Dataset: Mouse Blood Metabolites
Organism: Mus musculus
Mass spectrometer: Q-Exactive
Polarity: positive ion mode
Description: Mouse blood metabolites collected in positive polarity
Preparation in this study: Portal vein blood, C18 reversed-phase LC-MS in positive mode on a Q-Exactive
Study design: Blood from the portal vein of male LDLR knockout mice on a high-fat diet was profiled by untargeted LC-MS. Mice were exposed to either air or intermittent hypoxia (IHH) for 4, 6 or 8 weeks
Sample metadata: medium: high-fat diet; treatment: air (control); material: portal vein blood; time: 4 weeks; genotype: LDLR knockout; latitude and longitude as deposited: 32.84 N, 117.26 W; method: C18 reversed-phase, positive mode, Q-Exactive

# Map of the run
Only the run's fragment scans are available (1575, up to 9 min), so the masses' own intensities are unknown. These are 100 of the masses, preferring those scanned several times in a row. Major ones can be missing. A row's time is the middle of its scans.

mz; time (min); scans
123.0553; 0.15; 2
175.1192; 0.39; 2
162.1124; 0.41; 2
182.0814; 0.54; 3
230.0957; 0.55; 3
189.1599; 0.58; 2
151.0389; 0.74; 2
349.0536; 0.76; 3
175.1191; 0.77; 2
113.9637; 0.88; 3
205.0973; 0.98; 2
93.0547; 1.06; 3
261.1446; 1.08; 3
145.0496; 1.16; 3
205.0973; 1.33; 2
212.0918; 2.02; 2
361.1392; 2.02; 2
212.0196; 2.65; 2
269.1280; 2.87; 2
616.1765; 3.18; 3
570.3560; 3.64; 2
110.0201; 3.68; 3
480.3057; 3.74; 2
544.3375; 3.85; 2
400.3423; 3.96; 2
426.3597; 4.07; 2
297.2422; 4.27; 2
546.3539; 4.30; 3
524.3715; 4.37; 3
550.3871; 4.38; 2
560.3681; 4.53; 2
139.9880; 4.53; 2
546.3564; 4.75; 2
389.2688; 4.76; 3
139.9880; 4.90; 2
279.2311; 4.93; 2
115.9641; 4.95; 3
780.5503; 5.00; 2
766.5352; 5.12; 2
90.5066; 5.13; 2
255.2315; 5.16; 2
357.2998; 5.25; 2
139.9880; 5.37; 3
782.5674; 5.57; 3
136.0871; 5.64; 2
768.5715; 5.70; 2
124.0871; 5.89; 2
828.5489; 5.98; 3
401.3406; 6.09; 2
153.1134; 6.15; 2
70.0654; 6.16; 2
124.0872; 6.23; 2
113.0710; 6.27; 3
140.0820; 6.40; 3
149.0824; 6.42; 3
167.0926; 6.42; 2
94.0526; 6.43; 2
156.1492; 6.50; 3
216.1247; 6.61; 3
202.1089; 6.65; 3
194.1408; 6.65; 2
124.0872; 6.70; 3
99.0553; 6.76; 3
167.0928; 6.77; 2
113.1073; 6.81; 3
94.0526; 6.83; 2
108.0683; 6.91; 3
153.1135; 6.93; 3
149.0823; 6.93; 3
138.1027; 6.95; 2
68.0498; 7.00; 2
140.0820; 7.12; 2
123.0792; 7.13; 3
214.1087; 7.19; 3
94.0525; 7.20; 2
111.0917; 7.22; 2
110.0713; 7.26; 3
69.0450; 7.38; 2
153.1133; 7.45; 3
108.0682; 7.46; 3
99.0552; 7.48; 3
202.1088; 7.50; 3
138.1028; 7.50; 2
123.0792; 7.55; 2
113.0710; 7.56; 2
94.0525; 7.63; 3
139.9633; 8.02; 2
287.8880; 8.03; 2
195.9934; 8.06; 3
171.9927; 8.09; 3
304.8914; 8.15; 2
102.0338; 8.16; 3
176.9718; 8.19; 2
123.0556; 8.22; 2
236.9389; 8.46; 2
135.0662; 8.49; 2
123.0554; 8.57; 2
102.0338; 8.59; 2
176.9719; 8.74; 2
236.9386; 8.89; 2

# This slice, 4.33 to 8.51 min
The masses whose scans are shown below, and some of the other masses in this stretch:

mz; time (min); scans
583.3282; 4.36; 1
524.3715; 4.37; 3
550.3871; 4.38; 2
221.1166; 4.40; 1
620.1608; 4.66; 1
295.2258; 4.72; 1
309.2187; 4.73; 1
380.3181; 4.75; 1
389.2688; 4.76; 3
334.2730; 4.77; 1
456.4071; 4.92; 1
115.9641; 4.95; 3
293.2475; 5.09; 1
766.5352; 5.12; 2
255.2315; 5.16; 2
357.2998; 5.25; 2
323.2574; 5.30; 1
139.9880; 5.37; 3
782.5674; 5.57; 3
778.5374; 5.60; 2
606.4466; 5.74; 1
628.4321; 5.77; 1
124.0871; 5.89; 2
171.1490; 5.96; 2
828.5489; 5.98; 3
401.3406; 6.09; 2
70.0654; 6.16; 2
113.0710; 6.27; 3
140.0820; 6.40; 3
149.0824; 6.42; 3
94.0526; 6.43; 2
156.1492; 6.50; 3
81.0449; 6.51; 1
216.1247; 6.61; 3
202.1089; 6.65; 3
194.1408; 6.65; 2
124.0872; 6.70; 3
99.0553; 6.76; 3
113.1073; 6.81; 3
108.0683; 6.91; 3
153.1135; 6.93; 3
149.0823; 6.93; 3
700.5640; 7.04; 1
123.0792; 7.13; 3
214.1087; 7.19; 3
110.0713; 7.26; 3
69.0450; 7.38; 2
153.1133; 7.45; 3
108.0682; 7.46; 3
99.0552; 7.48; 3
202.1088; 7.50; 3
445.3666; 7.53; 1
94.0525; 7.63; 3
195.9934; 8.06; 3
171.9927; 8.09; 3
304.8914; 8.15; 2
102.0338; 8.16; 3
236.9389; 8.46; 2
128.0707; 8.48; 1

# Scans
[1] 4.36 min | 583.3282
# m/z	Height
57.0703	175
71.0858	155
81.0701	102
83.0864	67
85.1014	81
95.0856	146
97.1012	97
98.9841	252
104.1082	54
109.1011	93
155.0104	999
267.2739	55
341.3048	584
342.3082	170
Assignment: Probably LPI 18:0, C27H53O12P, as [M+H-H2O]+. Confidence 0.83.
Peak assignments: 57.0703 C4H9+; 71.0858 C5H11+; 81.0701 C6H9+; 83.0864 C6H11+; 85.1014 C6H13+; 95.0856 C7H11+; 97.1012 C7H13+; 98.9841 H4O4P+; 109.1011 C8H13+; 155.0104 C3H8O5P+; 341.3048 C21H41O3+

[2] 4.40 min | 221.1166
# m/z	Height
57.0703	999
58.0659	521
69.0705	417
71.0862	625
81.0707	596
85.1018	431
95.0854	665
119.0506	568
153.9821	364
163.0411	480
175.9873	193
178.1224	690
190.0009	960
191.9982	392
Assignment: Ion formula C13H17O3+; adduct and structure open.

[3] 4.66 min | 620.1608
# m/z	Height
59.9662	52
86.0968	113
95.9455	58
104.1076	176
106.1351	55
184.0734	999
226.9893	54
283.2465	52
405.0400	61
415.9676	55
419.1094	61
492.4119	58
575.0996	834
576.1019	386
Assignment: Small ions: 104.1076 C5H14NO+, 86.0968 C5H12N+.

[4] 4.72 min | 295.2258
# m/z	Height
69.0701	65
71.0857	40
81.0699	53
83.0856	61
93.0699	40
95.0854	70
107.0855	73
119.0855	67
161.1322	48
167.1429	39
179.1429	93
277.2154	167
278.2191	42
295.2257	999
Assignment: Likely formula C18H30O3 ([M+H]+, ion C18H31O3+). Confidence 0.82.
Possible structures for C18H30O3 [M+H]+ (probability): 0.30 3,4-Dimethyl-5-pentyl-2-furanheptanoic acid, CCCCCc1oc(CCCCCCC(=O)O)c(C)c1C; 0.04 8-(3-hexylfuran-2-yl)octanoic acid, CCCCCCc1ccoc1CCCCCCCC(=O)O; 0.04 8-(5-hexylfuran-2-yl)octanoic acid, CCCCCCc1ccc(CCCCCCCC(=O)O)o1; 0.62 none of these
Peak assignments: 69.0701 C5H9+; 71.0857 C5H11+; 81.0699 C6H9+; 83.0856 C6H11+; 93.0699 C7H9+; 95.0854 C7H11+; 107.0855 C8H11+; 119.0855 C9H11+; 161.1322 C12H17+; 167.1429 C11H19O+; 179.1429 C12H19O+; 277.2154 C18H29O2+ (loss of H2O); 295.2257 C18H31O3+ precursor

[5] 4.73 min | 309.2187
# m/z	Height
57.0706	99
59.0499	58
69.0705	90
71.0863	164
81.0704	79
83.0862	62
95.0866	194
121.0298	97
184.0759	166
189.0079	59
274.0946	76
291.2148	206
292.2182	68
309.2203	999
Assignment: Small ions: 95.0866 C7H11+, 83.0862 C6H11+, 81.0704 C6H9+, 71.0863 C5H11+, 69.0705 C5H9+, 59.0499 C3H7O+, 57.0706 C4H9+.

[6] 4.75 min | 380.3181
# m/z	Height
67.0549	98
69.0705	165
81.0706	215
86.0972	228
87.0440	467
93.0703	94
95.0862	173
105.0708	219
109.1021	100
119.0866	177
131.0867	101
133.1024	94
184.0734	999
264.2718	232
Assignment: Small ions: 109.1021 C8H13+, 105.0708 C8H9+, 95.0862 C7H11+, 93.0703 C7H9+, 87.0440 C4H7O2+, 86.0972 C5H12N+, 81.0706 C6H9+, 69.0705 C5H9+, 67.0549 C5H7+.

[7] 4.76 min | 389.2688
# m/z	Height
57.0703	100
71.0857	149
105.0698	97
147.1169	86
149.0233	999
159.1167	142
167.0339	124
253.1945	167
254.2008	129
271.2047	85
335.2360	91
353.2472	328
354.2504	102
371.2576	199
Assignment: Ion formula C24H37O4+; adduct and structure open. Confidence 1.00.
Peak assignments: 57.0703 C4H9+; 71.0857 C5H11+; 105.0698 C8H9+; 147.1169 C11H15+; 149.0233 C8H5O3+; 159.1167 C12H15+; 167.0339 C8H7O4+; 253.1945 C19H25+; 271.2047 C19H27O+; 335.2360 C24H31O+ (loss of 3 H2O); 353.2472 C24H33O2+ (loss of 2 H2O); 371.2576 C24H35O3+ (loss of H2O)

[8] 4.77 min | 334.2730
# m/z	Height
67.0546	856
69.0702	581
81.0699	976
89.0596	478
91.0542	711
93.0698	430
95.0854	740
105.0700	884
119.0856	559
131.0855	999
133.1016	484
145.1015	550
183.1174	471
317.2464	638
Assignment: Ion formula probably C21H36NO2+. Confidence 0.84.
Peak assignments: 67.0546 C5H7+; 69.0702 C5H9+; 81.0699 C6H9+; 91.0542 C7H7+; 93.0698 C7H9+; 95.0854 C7H11+; 105.0700 C8H9+; 119.0856 C9H11+; 131.0855 C10H11+; 133.1016 C10H13+; 145.1015 C11H13+; 183.1174 C14H15+; 317.2464 C21H33O2+ (loss of NH3)

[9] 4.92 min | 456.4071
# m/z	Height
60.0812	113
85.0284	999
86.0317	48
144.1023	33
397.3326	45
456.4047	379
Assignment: CAR 20:0, C27H53NO4, [M+H]+; acylcarnitine by its class-specific fragments. Branching and the place of the chain on the backbone are not determined.
Peak assignments: 60.0812 C3H10N+; 85.0284 C4H5O2+; 397.3326 C24H45O4+ (loss of C3H9N); 456.4047 C27H54NO4+ precursor

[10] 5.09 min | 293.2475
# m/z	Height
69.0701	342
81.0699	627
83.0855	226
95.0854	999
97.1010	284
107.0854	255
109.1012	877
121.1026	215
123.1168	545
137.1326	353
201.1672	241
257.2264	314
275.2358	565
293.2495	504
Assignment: Ion formula C19H33O2+; adduct and structure open. Confidence 1.00.
Peak assignments: 69.0701 C5H9+; 81.0699 C6H9+; 83.0855 C6H11+; 95.0854 C7H11+; 97.1010 C7H13+; 107.0854 C8H11+; 109.1012 C8H13+; 123.1168 C9H15+; 137.1326 C10H17+; 257.2264 C19H29+ (loss of 2 H2O); 275.2358 C19H31O+ (loss of H2O); 293.2495 C19H33O2+ precursor

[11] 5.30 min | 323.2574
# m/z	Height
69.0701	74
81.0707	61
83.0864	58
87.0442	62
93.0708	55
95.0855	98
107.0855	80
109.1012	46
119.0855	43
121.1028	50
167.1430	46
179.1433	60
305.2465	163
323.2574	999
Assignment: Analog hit: FA 18:1 | [M+H-H2O]+ | delta +58.0055 | +C2H2O2. That gives C20H35O3+. The scaffold is a hypothesis.
Peak assignments: 69.0701 C5H9+; 81.0707 C6H9+; 83.0864 C6H11+; 93.0708 C7H9+; 95.0855 C7H11+; 107.0855 C8H11+; 109.1012 C8H13+; 305.2465 C20H33O2+ (loss of H2O); 323.2574 C20H35O3+ precursor

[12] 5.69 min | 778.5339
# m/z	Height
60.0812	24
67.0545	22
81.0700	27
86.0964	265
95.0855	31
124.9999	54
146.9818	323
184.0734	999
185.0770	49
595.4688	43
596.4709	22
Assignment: Ion formula C42H78NNaO8P+; adduct and structure open. Confidence 0.97. Class: Glycerophospholipids.
Peak assignments: 86.0964 C5H12N+; 146.9818 C2H5NaO4P+

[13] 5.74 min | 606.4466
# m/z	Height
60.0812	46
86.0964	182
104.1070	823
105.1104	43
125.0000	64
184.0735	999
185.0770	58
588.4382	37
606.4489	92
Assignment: Fragments are those of a lysophosphatidylcholine. Mass fits LPC 24:1, C32H64NO7P, as [M+H]+.
Peak assignments: 60.0812 C3H10N+; 86.0964 C5H12N+; 104.1070 C5H14NO+; 125.0000 C2H6O4P+; 184.0735 C5H15NO4P+; 606.4489 C32H65NO7P+ precursor

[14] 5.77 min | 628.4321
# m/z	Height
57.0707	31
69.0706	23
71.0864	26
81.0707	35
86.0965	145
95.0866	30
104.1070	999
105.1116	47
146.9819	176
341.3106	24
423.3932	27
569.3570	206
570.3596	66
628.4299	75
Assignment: Elutes with scan 13, and together they fit one molecule, C32H64NO7P, as [M+H]+ there and [M+Na]+ here. [M+Na]+ of LPC 24:1, C32H64NO7P. Confidence 0.93.
Peak assignments: 86.0965 C5H12N+; 104.1070 C5H14NO+; 146.9819 C2H5NaO4P+; 569.3570 C29H55NaO7P+ (loss of C3H9N); 628.4299 C32H64NNaO7P+ precursor

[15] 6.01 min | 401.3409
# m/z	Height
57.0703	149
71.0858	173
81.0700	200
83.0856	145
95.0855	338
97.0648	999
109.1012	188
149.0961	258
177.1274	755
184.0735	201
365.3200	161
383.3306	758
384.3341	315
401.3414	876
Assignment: [M+H]+ of C27H44O2. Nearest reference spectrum 7-alpha-hydroxy-4-cholesten-3-one, CC(C)CCCC(C)C1CCC2C3C(O)CC4=CC(=O)CCC4(C)C3CCC12C; the fit is partial, so an isomer is as likely. The spectrum does not separate it from 7alpha-Hydroxy-4-cholesten-3-one (CC(C)CCCC(C)C1CCC2C3C(O)C=C4CC(=O)CCC4(C)C3CCC12C). Belongs to Lipids and lipid-like molecules > Steroids and steroid derivatives.
Peak assignments: 71.0858 C5H11+; 81.0700 C6H9+; 83.0856 C6H11+; 95.0855 C7H11+; 97.0648 C6H9O+; 109.1012 C8H13+; 149.0961 C10H13O+; 177.1274 C12H17O+; 365.3200 C27H41+ (loss of 2 H2O); 383.3306 C27H43O+ (loss of H2O); 401.3414 C27H45O2+ precursor

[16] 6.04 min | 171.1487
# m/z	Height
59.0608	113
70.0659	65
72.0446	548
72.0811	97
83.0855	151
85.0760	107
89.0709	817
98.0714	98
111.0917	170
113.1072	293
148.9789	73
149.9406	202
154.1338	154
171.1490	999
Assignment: Likely formula C9H18N2O ([M+H]+, ion C9H19N2O+). Confidence 0.92.
Peak assignments: 59.0608 C2H7N2+; 70.0659 C4H8N+; 72.0446 C3H6NO+ (loss of C6H13N); 72.0811 C4H10N+ (loss of C5H9NO); 83.0855 C6H11+ (loss of C3H8N2O); 85.0760 C4H9N2+ (loss of C5H10O); 89.0709 C3H9N2O+ (loss of C6H10); 111.0917 C6H11N2+ (loss of C3H8O); 113.1072 C6H13N2+ (loss of C3H6O); 171.1490 C9H19N2O+ precursor

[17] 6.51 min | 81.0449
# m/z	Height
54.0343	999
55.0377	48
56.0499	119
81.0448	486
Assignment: Likely formula C4H4N2 ([M+H]+, ion C4H5N2+). Confidence 0.97.
Peak assignments: 54.0343 C3H4N+ (loss of HCN); 81.0448 C4H5N2+ precursor

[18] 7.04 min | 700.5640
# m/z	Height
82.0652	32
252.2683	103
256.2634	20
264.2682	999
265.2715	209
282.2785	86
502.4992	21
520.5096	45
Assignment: Formula C40H78NO6P ([M+H]+), rings plus double bonds: 3. No structure assigned.
Peak assignments: 252.2683 C17H34N+; 264.2682 C18H34N+; 282.2785 C18H36NO+; 520.5096 C34H66NO2+

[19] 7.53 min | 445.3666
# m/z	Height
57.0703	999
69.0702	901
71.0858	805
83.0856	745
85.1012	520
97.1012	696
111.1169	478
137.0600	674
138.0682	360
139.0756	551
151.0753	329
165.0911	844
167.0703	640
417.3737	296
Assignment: Ion formula C29H49O3+; adduct and structure open. Confidence 0.97. Class: Prenol lipids.
Peak assignments: 57.0703 C4H9+; 69.0702 C5H9+; 71.0858 C5H11+; 83.0856 C6H11+; 85.1012 C6H13+; 97.1012 C7H13+; 111.1169 C8H15+; 137.0600 C8H9O2+; 138.0682 C8H10O2+•; 139.0756 C8H11O2+; 151.0753 C9H11O2+; 165.0911 C10H13O2+; 167.0703 C9H11O3+; 417.3737 C28H49O2+ (loss of CO)

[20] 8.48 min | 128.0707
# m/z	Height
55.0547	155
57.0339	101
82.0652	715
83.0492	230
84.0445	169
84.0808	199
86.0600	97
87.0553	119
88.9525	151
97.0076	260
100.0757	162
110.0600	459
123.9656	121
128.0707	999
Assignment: Ion formula C6H10NO2+; adduct and structure open. Confidence 0.98.
Peak assignments: 55.0547 C4H7+ (loss of C2H3NO2); 57.0339 C3H5O+ (loss of C3H5NO); 82.0652 C5H8N+ (loss of CH2O2); 83.0492 C5H7O+ (loss of CH3NO); 84.0445 C4H6NO+ (loss of C2H4O); 84.0808 C5H10N+ (loss of CO2); 86.0600 C4H8NO+ (loss of C2H2O); 100.0757 C5H10NO+ (loss of CO); 110.0600 C6H8NO+ (loss of H2O); 128.0707 C6H10NO2+ precursor

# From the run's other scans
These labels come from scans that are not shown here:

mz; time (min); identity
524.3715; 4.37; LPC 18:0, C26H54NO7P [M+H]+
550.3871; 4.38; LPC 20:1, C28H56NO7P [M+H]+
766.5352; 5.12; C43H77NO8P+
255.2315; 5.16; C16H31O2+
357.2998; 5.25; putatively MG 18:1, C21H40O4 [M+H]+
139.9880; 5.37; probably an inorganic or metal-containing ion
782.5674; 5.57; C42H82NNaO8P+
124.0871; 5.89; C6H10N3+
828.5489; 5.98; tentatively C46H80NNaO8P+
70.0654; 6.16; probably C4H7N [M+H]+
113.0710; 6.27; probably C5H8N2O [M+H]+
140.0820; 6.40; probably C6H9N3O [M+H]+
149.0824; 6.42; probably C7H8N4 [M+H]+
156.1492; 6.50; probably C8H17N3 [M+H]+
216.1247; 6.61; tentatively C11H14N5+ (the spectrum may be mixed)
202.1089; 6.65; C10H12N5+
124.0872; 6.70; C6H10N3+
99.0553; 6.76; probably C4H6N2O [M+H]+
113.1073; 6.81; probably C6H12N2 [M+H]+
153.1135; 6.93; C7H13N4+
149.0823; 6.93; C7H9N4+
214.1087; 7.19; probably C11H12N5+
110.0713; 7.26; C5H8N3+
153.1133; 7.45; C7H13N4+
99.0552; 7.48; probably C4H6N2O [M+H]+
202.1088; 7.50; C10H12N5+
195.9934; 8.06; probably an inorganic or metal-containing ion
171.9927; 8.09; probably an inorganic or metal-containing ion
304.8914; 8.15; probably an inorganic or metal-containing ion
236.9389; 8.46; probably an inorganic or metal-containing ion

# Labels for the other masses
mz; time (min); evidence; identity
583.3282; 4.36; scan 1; likely LPI 18:0, C27H53O12P [M+H-H2O]+
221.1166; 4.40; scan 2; probably C13H17O3+
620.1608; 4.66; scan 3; unassigned
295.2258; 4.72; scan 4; probably C18H30O3 [M+H]+
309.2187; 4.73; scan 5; unassigned
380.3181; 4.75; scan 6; unassigned
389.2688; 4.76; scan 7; C24H37O4+
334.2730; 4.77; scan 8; tentatively C21H36NO2+
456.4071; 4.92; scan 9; CAR 20:0, C27H53NO4 [M+H]+
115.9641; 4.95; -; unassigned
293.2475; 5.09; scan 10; C19H33O2+
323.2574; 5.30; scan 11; C20H35O3+
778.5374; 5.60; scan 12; C42H78NNaO8P+
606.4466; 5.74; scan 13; LPC 24:1, C32H64NO7P [M+H]+
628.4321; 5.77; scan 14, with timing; probably [M+Na]+ of the molecule that gives 606.4466 (LPC 24:1)
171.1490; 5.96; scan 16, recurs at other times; probably C9H18N2O [M+H]+ (perhaps background, or a peak's tail)
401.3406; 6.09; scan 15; tentatively 7-alpha-hydroxy-4-cholesten-3-one or an isomer, C27H44O2 [M+H]+
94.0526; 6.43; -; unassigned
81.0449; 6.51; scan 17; probably C4H4N2 [M+H]+
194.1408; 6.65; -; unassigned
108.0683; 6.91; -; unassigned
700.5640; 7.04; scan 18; probably C40H78NO6P [M+H]+
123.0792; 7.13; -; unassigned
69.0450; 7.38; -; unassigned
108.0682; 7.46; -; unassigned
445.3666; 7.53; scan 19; C29H49O3+
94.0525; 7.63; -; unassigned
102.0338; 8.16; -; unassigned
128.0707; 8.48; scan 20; C6H10NO2+

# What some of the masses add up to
- At 5.74 min, 2 masses probably come from one molecule, LPC 24:1 (C32H64NO7P): 606.4466 [M+H]+ and 628.4321 [M+Na]+.